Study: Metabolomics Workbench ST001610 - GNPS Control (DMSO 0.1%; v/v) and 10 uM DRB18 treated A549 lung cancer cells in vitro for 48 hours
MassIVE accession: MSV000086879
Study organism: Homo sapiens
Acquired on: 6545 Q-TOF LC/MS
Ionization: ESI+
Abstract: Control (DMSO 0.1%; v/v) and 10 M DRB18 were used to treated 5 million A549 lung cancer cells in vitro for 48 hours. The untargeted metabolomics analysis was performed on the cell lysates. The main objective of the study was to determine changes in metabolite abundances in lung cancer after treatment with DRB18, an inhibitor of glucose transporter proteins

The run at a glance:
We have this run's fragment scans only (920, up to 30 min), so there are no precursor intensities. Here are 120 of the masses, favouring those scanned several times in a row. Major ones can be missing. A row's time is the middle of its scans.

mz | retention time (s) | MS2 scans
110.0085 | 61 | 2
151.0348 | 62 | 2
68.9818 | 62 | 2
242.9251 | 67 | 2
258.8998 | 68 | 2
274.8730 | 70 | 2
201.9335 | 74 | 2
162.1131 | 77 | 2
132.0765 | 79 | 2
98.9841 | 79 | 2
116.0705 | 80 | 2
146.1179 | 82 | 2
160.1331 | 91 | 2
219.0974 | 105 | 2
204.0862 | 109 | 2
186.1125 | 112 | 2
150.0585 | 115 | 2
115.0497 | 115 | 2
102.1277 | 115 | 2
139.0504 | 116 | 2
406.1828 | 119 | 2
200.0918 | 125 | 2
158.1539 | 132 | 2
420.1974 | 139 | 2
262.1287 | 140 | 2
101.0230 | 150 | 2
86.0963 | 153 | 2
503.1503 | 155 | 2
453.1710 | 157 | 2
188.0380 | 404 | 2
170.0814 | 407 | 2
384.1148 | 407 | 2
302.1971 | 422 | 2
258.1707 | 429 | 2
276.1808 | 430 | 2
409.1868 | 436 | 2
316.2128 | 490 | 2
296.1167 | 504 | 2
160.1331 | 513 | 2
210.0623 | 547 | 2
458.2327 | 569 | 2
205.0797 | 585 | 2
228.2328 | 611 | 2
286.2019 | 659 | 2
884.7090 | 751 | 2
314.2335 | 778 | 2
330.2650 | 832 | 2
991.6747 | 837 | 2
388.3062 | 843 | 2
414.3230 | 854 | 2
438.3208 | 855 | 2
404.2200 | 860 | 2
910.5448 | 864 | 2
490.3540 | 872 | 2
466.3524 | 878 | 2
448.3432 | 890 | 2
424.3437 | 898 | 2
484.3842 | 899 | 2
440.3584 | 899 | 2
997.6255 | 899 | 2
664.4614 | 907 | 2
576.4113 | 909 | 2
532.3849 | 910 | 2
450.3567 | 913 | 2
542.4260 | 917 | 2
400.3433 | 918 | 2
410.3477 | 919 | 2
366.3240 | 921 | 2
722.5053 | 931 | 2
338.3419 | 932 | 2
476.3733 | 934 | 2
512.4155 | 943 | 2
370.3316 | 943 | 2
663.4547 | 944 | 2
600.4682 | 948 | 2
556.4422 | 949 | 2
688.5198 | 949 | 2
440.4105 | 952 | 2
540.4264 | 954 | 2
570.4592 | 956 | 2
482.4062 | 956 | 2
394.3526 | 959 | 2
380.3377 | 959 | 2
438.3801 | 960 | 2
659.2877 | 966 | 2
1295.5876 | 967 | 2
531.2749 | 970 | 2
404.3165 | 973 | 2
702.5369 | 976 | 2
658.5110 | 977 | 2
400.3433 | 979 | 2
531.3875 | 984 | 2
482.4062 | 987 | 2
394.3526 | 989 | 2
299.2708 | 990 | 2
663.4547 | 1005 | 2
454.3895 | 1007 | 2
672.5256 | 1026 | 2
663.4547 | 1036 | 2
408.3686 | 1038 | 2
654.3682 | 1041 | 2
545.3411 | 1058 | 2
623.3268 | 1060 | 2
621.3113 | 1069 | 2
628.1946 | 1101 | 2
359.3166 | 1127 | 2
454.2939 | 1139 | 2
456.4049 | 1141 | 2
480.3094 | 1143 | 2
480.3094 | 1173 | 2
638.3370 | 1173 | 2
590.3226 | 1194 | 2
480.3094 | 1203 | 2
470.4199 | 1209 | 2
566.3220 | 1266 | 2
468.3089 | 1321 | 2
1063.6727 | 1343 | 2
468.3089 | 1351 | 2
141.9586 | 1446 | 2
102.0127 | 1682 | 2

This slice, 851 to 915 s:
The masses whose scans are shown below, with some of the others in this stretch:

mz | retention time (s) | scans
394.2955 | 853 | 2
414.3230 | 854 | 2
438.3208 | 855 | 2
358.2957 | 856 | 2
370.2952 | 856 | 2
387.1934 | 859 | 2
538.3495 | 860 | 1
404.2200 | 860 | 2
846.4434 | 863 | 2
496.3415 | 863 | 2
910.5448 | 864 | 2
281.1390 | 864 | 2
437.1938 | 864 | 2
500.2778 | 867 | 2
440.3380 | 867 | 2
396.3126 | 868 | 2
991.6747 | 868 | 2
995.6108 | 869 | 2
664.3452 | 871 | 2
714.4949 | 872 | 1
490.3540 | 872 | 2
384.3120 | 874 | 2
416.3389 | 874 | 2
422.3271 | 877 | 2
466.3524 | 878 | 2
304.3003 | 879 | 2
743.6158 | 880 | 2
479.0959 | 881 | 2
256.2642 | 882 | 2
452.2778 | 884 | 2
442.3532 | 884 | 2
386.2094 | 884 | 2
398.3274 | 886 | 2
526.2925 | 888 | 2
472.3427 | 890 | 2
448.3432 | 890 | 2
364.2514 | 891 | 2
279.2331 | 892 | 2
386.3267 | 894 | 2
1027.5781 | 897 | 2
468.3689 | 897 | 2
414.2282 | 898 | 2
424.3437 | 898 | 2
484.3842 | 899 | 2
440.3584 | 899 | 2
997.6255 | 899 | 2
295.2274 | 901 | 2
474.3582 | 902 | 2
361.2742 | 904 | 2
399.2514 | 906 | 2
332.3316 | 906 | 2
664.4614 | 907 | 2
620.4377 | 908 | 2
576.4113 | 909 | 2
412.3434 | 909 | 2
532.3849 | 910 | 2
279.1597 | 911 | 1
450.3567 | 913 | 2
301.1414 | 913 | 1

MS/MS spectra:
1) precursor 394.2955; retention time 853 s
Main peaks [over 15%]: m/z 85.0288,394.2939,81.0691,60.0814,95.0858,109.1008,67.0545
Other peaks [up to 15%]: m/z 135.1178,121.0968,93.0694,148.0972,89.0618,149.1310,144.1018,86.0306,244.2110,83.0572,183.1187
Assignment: Ion formula C23H40NO4+; adduct and structure open. Class: Fatty Acyls.
Peak formulas, by exact mass:
  60.0814 C3H10N+
  67.0545 C5H7+
  81.0691 C6H9+
  85.0288 C4H5O2+
  93.0694 C7H9+
  95.0858 C7H11+
  109.1008 C8H13+
  144.1018 C7H14NO2+
  148.0972 C6H14NO3+
  394.2939 C23H40NO4+ (precursor)

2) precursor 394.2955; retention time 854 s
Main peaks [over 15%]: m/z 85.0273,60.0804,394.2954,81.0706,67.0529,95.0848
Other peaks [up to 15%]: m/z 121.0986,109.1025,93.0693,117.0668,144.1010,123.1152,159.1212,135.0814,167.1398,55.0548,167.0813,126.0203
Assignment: CAR 16:3, C23H39NO4, [M+H]+; acylcarnitine by its class-specific fragments.
Peak formulas, by exact mass:
  55.0548 C4H7+
  60.0804 C3H10N+
  81.0706 C6H9+
  85.0273 C4H5O2+
  93.0693 C7H9+
  95.0848 C7H11+
  144.1010 C7H14NO2+
  394.2954 C23H40NO4+ (precursor)

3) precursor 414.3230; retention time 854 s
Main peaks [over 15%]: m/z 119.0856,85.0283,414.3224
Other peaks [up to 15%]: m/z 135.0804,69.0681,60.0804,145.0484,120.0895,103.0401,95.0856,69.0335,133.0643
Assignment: Lipid: CAR 16:1;O (C23H43NO5, [M+H]+). The places of the oxygens and of any double bond are not determined.
Peak formulas, by exact mass:
  60.0804 C3H10N+
  85.0283 C4H5O2+
  119.0856 C9H11+
  135.0804 C9H11O+
  145.0484 C6H9O4+
  414.3224 C23H44NO5+ (precursor)

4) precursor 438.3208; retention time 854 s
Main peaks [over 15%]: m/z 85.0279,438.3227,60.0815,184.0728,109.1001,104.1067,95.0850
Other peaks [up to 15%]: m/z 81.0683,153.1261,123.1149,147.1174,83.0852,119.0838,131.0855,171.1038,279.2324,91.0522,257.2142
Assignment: [M+H]+ of CAR 18:3;O, C25H43NO5 (rule-based lipid annotation).
Peak formulas, by exact mass:
  60.0815 C3H10N+
  83.0852 C6H11+
  85.0279 C4H5O2+
  95.0850 C7H11+
  104.1067 C5H14NO+
  109.1001 C8H13+
  131.0855 C10H11+
  147.1174 C11H15+
  279.2324 C18H31O2+
  438.3227 C25H44NO5+ (precursor)

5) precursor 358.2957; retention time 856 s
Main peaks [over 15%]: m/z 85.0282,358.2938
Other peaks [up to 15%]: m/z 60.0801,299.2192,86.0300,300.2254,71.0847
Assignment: Fragments are those of a acylcarnitine. Mass fits CAR 13:0, C20H39NO4, as [M+H]+.
Peak formulas, by exact mass:
  60.0801 C3H10N+
  85.0282 C4H5O2+
  358.2938 C20H40NO4+ (precursor)

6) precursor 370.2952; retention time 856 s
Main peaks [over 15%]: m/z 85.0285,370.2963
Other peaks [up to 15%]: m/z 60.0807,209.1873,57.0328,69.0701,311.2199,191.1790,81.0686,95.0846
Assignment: Lipid: CAR 14:1 (C21H39NO4, [M+H]+).
Peak formulas, by exact mass:
  57.0328 C3H5O+
  60.0807 C3H10N+
  69.0701 C5H9+
  85.0285 C4H5O2+
  311.2199 C18H31O4+ (loss of C3H9N)
  370.2963 C21H40NO4+ (precursor)

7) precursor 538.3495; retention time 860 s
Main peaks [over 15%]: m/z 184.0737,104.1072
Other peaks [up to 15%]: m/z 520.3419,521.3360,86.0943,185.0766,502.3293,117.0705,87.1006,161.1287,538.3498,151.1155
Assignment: Probably LPC 18:1;O, C26H52NO8P, as [M+H]+.
Peak formulas, by exact mass:
  104.1072 C5H14NO+
  184.0737 C5H15NO4P+
  502.3293 C26H49NO6P+ (loss of 2 H2O)
  520.3419 C26H51NO7P+ (loss of H2O)
  538.3498 C26H53NO8P+ (precursor)

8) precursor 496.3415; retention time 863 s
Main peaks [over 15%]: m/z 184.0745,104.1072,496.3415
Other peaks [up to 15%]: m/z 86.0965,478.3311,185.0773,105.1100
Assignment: lysophosphatidylcholine; LPC 16:0; C24H50NO7P; [M+H]+. Branching and the place of the chain on the backbone are not determined.
Peak formulas, by exact mass:
  86.0965 C5H12N+
  104.1072 C5H14NO+
  478.3311 C24H49NO6P+ (loss of H2O)
  496.3415 C24H51NO7P+ (precursor)

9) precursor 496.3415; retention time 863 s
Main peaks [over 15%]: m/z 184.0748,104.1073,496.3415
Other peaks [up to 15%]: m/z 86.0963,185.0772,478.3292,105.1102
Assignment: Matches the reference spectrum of LPC 16:0: C24H51NO7P, ion [M]+. (lysophosphatidylcholine).
Peak formulas, by exact mass:
  86.0963 C5H12N+
  104.1073 C5H14NO+
  184.0748 C12H10NO+
  478.3292 C24H49NO6P+ (loss of H2O)
  496.3415 C24H51NO7P+ (precursor)

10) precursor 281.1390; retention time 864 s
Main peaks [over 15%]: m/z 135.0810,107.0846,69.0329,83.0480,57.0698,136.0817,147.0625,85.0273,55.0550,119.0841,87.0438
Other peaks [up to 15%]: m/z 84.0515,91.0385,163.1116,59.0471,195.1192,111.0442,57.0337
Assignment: Ion formula C15H21O5+; adduct and structure open.
Chance of each structure for C15H22O6 [M+H-H2O]+:
  Cc1ccc(C2OC(CO)C(O)C(C(O)CO)O2)cc1C (0.27)
  Cc1ccc(C2OCC(O)C(C(O)C(O)CO)O2)cc1C (0.09)
  Cc1ccc(C2OCC(O)C(C(O)C(O)CO)O2)c(C)c1 (0.07)
  not listed (0.57)
Peak formulas, by exact mass:
  55.0550 C4H7+
  57.0337 C3H5O+
  57.0698 C4H9+
  69.0329 C4H5O+
  85.0273 C4H5O2+
  87.0438 C4H7O2+
  91.0385 C3H7O3+
  107.0846 C8H11+
  111.0442 C6H7O2+
  135.0810 C9H11O+
  163.1116 C11H15O+

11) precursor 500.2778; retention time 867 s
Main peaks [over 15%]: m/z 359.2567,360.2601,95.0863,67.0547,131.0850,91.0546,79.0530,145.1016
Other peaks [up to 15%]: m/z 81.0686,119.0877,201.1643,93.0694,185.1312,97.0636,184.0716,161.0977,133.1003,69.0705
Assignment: Ion formula C25H43NO7P+; adduct and structure open.
Peak formulas, by exact mass:
  67.0547 C5H7+
  69.0705 C5H9+
  91.0546 C7H7+
  93.0694 C7H9+
  95.0863 C7H11+
  131.0850 C10H11+
  133.1003 C10H13+
  145.1016 C11H13+
  185.1312 C14H17+
  201.1643 C15H21+
  359.2567 C23H35O3+

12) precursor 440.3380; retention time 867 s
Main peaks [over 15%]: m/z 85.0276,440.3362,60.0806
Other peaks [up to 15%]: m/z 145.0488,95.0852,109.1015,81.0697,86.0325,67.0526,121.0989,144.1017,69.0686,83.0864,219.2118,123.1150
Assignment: CAR 18:2;O, C25H45NO5, [M+H]+; acylcarnitine by its class-specific fragments.
Peak formulas, by exact mass:
  60.0806 C3H10N+
  81.0697 C6H9+
  85.0276 C4H5O2+
  95.0852 C7H11+
  109.1015 C8H13+
  144.1017 C7H14NO2+
  145.0488 C6H9O4+
  440.3362 C25H46NO5+ (precursor)

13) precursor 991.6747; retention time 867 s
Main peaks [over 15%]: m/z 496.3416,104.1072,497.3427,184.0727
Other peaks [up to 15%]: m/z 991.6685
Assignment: Ion formula C48H101N2O14P2+; adduct and structure open. Class: Glycerophospholipids.
Peak formulas, by exact mass:
  104.1072 C5H14NO+
  184.0727 C5H15NO4P+
  991.6685 C48H101N2O14P2+ (precursor)

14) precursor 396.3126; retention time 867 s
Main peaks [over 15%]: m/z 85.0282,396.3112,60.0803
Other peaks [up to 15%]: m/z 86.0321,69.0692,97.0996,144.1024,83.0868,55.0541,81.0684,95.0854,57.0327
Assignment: Ion formula C23H42NO4+; adduct and structure open. Class: Fatty Acyls.
Peak formulas, by exact mass:
  60.0803 C3H10N+
  69.0692 C5H9+
  85.0282 C4H5O2+
  144.1024 C7H14NO2+
  396.3112 C23H42NO4+ (precursor)

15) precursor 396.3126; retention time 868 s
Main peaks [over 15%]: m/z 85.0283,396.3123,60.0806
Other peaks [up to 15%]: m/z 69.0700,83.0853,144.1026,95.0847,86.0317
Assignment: CAR 16:2, C23H41NO4, [M+H]+; acylcarnitine by its class-specific fragments.
Peak formulas, by exact mass:
  60.0806 C3H10N+
  69.0700 C5H9+
  83.0853 C6H11+
  85.0283 C4H5O2+
  396.3123 C23H42NO4+ (precursor)

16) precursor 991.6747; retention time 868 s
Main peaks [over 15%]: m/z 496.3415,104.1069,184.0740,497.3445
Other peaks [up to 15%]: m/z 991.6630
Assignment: Ion formula C48H101N2O14P2+; adduct and structure open. Class: Glycerophospholipids.
Peak formulas, by exact mass:
  104.1069 C5H14NO+
  184.0740 C5H15NO4P+
  991.6630 C48H101N2O14P2+ (precursor)

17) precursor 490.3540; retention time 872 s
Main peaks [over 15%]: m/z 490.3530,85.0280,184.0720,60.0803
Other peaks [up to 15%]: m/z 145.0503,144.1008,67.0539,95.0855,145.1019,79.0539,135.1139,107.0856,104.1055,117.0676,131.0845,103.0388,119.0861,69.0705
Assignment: C29H48NO5+ fits the precursor's mass; [M+H]+ of C29H47NO5. Structure not assigned.
Peak formulas, by exact mass:
  60.0803 C3H10N+
  67.0539 C5H7+
  69.0705 C5H9+
  79.0539 C6H7+
  85.0280 C4H5O2+
  95.0855 C7H11+
  103.0388 C4H7O3+
  107.0856 C8H11+
  119.0861 C9H11+
  131.0845 C10H11+
  144.1008 C7H14NO2+
  145.0503 C6H9O4+
  145.1019 C11H13+
  490.3530 C29H48NO5+ (precursor)

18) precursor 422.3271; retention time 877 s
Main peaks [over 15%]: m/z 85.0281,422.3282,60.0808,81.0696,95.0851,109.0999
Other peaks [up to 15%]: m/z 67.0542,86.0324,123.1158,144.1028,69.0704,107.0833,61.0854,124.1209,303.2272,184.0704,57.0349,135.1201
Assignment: CAR 18:3, C25H43NO4, [M+H]+; acylcarnitine by its class-specific fragments. Double-bond position and branching are not determined.
Peak formulas, by exact mass:
  60.0808 C3H10N+
  67.0542 C5H7+
  69.0704 C5H9+
  81.0696 C6H9+
  85.0281 C4H5O2+
  95.0851 C7H11+
  123.1158 C9H15+
  422.3282 C25H44NO4+ (precursor)

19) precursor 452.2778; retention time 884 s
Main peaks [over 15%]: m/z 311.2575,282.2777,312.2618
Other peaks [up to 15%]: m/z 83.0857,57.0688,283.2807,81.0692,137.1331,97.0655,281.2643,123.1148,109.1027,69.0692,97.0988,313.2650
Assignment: [M+H]+ of LPE 16:1, C21H42NO7P (rule-based lipid annotation).
Peak formulas, by exact mass:
  69.0692 C5H9+
  81.0692 C6H9+
  83.0857 C6H11+
  97.0655 C6H9O+
  137.1331 C10H17+
  282.2777 C18H36NO+
  311.2575 C19H35O3+

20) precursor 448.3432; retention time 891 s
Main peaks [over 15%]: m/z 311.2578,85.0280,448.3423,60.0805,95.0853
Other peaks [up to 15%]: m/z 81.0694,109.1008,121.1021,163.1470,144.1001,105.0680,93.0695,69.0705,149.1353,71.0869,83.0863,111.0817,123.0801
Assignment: Ion formula C27H46NO4+; adduct and structure open. Class: Fatty Acyls.
Peak formulas, by exact mass:
  60.0805 C3H10N+
  69.0705 C5H9+
  81.0694 C6H9+
  83.0863 C6H11+
  85.0280 C4H5O2+
  93.0695 C7H9+
  95.0853 C7H11+
  109.1008 C8H13+
  123.0801 C8H11O+
  163.1470 C12H19+
  311.2578 C19H35O3+
  448.3423 C27H46NO4+ (precursor)

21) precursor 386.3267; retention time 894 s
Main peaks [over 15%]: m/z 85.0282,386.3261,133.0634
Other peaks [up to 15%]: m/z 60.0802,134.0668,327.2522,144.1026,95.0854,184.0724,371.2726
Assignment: [M+H]+ of CAR 15:0, C22H43NO4 (rule-based lipid annotation).
Peak formulas, by exact mass:
  60.0802 C3H10N+
  85.0282 C4H5O2+
  144.1026 C7H14NO2+
  327.2522 C19H35O4+ (loss of C3H9N)
  386.3261 C22H44NO4+ (precursor)

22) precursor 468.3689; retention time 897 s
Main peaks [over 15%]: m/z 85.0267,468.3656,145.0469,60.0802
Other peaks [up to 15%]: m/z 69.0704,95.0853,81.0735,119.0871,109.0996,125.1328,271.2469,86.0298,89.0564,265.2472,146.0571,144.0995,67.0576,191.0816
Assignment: Ion formula C27H50NO5+; adduct and structure open. Some main peaks are unassigned, so the spectrum may be mixed.

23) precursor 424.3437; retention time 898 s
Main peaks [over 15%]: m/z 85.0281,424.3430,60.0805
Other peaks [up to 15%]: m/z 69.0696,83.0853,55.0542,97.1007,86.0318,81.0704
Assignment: Ion formula C25H46NO4+; adduct and structure open. Class: Fatty Acyls.
Peak formulas, by exact mass:
  55.0542 C4H7+
  60.0805 C3H10N+
  69.0696 C5H9+
  83.0853 C6H11+
  85.0281 C4H5O2+
  424.3430 C25H46NO4+ (precursor)

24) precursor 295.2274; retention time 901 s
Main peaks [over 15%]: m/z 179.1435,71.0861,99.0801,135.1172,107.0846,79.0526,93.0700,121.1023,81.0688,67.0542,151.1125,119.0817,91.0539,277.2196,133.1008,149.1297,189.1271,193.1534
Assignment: C18H30O3, seen as [M+H]+: FA 18:3;O. Belongs to fatty acid.
Peak formulas, by exact mass:
  67.0542 C5H7+
  71.0861 C5H11+
  81.0688 C6H9+
  91.0539 C7H7+
  93.0700 C7H9+
  99.0801 C6H11O+
  107.0846 C8H11+
  133.1008 C10H13+
  135.1172 C10H15+
  151.1125 C10H15O+
  179.1435 C12H19O+

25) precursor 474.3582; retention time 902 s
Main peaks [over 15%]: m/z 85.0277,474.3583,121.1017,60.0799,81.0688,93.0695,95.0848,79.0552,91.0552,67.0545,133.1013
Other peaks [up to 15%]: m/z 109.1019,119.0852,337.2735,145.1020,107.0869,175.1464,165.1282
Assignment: Fragments are those of a acylcarnitine. Mass fits CAR 22:5, C29H47NO4, as [M+H]+. The chain is known only by its carbons and double bonds.
Peak formulas, by exact mass:
  60.0799 C3H10N+
  67.0545 C5H7+
  81.0688 C6H9+
  85.0277 C4H5O2+
  93.0695 C7H9+
  95.0848 C7H11+
  109.1019 C8H13+
  119.0852 C9H11+
  121.1017 C9H13+
  133.1013 C10H13+
  145.1020 C11H13+
  337.2735 C21H37O3+
  474.3583 C29H48NO4+ (precursor)

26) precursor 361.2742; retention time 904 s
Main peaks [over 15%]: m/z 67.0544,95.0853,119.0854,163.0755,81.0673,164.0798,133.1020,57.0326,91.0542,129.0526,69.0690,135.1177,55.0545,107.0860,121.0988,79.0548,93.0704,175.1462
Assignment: Ion formula C23H37O3+; adduct and structure open.
Chance of each structure for C23H36O3 [M+H]+:
  Drostanolone propionate, CCC(=O)OC1CCC2C3CCC4CC(=O)C(C)CC4(C)C3CCC12C (0.47)
  not listed (0.53)
Peak formulas, by exact mass:
  55.0545 C4H7+
  57.0326 C3H5O+
  67.0544 C5H7+
  69.0690 C5H9+
  79.0548 C6H7+
  91.0542 C7H7+
  93.0704 C7H9+
  95.0853 C7H11+
  107.0860 C8H11+
  119.0854 C9H11+
  133.1020 C10H13+
  163.0755 C10H11O2+

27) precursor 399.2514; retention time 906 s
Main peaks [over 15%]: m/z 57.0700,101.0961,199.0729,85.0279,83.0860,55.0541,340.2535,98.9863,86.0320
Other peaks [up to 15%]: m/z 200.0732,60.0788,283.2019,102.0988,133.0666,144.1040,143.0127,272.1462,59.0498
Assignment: Tentative: Tri(butoxyethyl)phosphate (C18H39O7P, [M+H]+), CCCCOCCOP(=O)(OCCOCCCC)OCCOCCCC, or a close isomer. Belongs to Organic acids and derivatives > Organic phosphoric acids and derivatives.
Peak formulas, by exact mass:
  55.0541 C4H7+
  57.0700 C4H9+
  59.0498 C3H7O+
  83.0860 C6H11+
  101.0961 C6H13O+
  199.0729 C6H16O5P+

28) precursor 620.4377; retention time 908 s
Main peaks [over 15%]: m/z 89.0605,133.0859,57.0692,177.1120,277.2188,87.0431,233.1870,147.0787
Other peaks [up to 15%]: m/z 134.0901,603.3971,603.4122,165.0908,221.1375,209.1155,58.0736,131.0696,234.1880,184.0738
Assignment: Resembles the [M+NH4]+ spectrum of Nonoxynol-9 (CCCCCCCCCc1ccc(OCCOCCOCCOCCOCCOCCOCCOCCOCCO)cc1, m/z 634.4525); the precursor differs by -CH2. 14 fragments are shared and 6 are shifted. So [M+NH4]+ of C32H58O10. The formula is firmer than the structure.
Peak formulas, by exact mass:
  57.0692 C4H9+
  87.0431 C4H7O2+
  89.0605 C4H9O2+
  131.0696 C6H11O3+
  133.0859 C6H13O3+
  165.0908 C10H13O2+
  177.1120 C8H17O4+
  221.1375 C10H21O5+
  603.4122 C32H59O10+ (loss of NH3)

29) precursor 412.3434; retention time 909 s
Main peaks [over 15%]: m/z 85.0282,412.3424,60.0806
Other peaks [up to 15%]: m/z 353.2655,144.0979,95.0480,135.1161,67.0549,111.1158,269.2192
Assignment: [M+H]+ of CAR 17:1, C24H45NO4 (rule-based lipid annotation). Double-bond position and branching are not determined.
Peak formulas, by exact mass:
  60.0806 C3H10N+
  85.0282 C4H5O2+
  412.3424 C24H46NO4+ (precursor)

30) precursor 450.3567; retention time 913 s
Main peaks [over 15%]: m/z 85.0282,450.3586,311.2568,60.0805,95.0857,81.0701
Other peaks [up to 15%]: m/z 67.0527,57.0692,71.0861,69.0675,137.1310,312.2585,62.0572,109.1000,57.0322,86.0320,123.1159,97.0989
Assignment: Fragments are those of a acylcarnitine. Mass fits CAR 20:3, C27H47NO4, as [M+H]+.
Peak formulas, by exact mass:
  57.0692 C4H9+
  60.0805 C3H10N+
  71.0861 C5H11+
  81.0701 C6H9+
  85.0282 C4H5O2+
  95.0857 C7H11+
  123.1159 C9H15+
  311.2568 C19H35O3+
  450.3586 C27H48NO4+ (precursor)

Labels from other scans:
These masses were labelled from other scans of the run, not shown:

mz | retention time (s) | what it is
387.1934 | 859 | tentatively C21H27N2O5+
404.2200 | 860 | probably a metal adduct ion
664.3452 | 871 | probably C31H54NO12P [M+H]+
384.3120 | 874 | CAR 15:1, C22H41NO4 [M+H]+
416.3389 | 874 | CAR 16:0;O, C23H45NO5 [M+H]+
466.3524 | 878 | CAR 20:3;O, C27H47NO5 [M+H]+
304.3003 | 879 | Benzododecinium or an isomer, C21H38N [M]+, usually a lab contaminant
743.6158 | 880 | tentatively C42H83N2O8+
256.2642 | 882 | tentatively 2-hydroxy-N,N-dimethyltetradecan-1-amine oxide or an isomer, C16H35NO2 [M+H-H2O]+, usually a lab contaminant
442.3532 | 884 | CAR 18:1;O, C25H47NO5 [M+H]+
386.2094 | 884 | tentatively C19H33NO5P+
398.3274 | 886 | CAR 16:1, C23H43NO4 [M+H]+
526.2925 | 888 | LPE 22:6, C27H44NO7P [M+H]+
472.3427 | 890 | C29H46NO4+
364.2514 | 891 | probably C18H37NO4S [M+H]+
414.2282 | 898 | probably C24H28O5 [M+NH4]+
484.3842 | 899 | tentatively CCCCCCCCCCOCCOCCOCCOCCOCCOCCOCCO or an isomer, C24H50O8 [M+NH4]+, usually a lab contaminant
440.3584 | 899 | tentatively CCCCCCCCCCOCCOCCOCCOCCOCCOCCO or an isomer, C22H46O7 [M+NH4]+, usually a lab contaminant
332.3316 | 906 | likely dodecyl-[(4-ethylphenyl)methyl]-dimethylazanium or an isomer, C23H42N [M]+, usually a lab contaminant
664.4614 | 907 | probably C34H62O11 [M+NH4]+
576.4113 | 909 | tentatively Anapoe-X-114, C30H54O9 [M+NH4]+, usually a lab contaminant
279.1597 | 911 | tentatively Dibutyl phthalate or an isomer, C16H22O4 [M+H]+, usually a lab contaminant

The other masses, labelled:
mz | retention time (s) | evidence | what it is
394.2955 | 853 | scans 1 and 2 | CAR 16:3, C23H39NO4 [M+H]+
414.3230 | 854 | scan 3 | CAR 16:1;O, C23H43NO5 [M+H]+
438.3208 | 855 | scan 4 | CAR 18:3;O, C25H43NO5 [M+H]+
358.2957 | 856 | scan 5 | CAR 13:0, C20H39NO4 [M+H]+
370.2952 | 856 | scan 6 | CAR 14:1, C21H39NO4 [M+H]+
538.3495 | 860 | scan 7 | likely LPC 18:1;O, C26H52NO8P [M+H]+
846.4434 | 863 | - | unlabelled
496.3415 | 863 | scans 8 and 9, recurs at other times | LPC 16:0, C24H50NO7P [M+H]+ (perhaps background, or a peak's tail)
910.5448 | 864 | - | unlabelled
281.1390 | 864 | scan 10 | C15H21O5+
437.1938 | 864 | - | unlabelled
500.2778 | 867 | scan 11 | C25H43NO7P+
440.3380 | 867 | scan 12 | CAR 18:2;O, C25H45NO5 [M+H]+
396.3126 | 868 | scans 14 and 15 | CAR 16:2, C23H41NO4 [M+H]+
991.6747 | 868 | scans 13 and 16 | C48H101N2O14P2+
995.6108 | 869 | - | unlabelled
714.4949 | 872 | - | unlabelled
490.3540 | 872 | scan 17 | probably C29H47NO5 [M+H]+
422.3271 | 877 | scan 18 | CAR 18:3, C25H43NO4 [M+H]+
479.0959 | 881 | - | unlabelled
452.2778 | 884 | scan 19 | LPE 16:1, C21H42NO7P [M+H]+
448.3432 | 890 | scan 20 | C27H46NO4+
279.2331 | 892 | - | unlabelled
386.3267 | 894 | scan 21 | CAR 15:0, C22H43NO4 [M+H]+
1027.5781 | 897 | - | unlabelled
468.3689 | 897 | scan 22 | probably C27H50NO5+ (the spectrum may be mixed)
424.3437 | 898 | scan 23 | C25H46NO4+
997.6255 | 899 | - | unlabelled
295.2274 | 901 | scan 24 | putatively FA 18:3;O, C18H30O3 [M+H]+
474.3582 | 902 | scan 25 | CAR 22:5, C29H47NO4 [M+H]+
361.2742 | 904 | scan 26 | C23H37O3+
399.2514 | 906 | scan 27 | tentatively Tri(butoxyethyl)phosphate or an isomer, C18H39O7P [M+H]+, usually a lab contaminant
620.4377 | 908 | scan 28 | probably C32H58O10 [M+NH4]+
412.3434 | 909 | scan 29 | CAR 17:1, C24H45NO4 [M+H]+
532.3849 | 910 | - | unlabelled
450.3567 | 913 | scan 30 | CAR 20:3, C27H47NO4 [M+H]+
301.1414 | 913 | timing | probably [M+Na]+ of the molecule that gives 279.1597 (tentatively Dibutyl phthalate or an isomer), usually a lab contaminant

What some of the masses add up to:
- At 911 s, 2 masses probably come from one molecule, tentatively Dibutyl phthalate or an isomer (C16H22O4), usually a lab contaminant: 279.1597 [M+H]+ and 301.1414 [M+Na]+.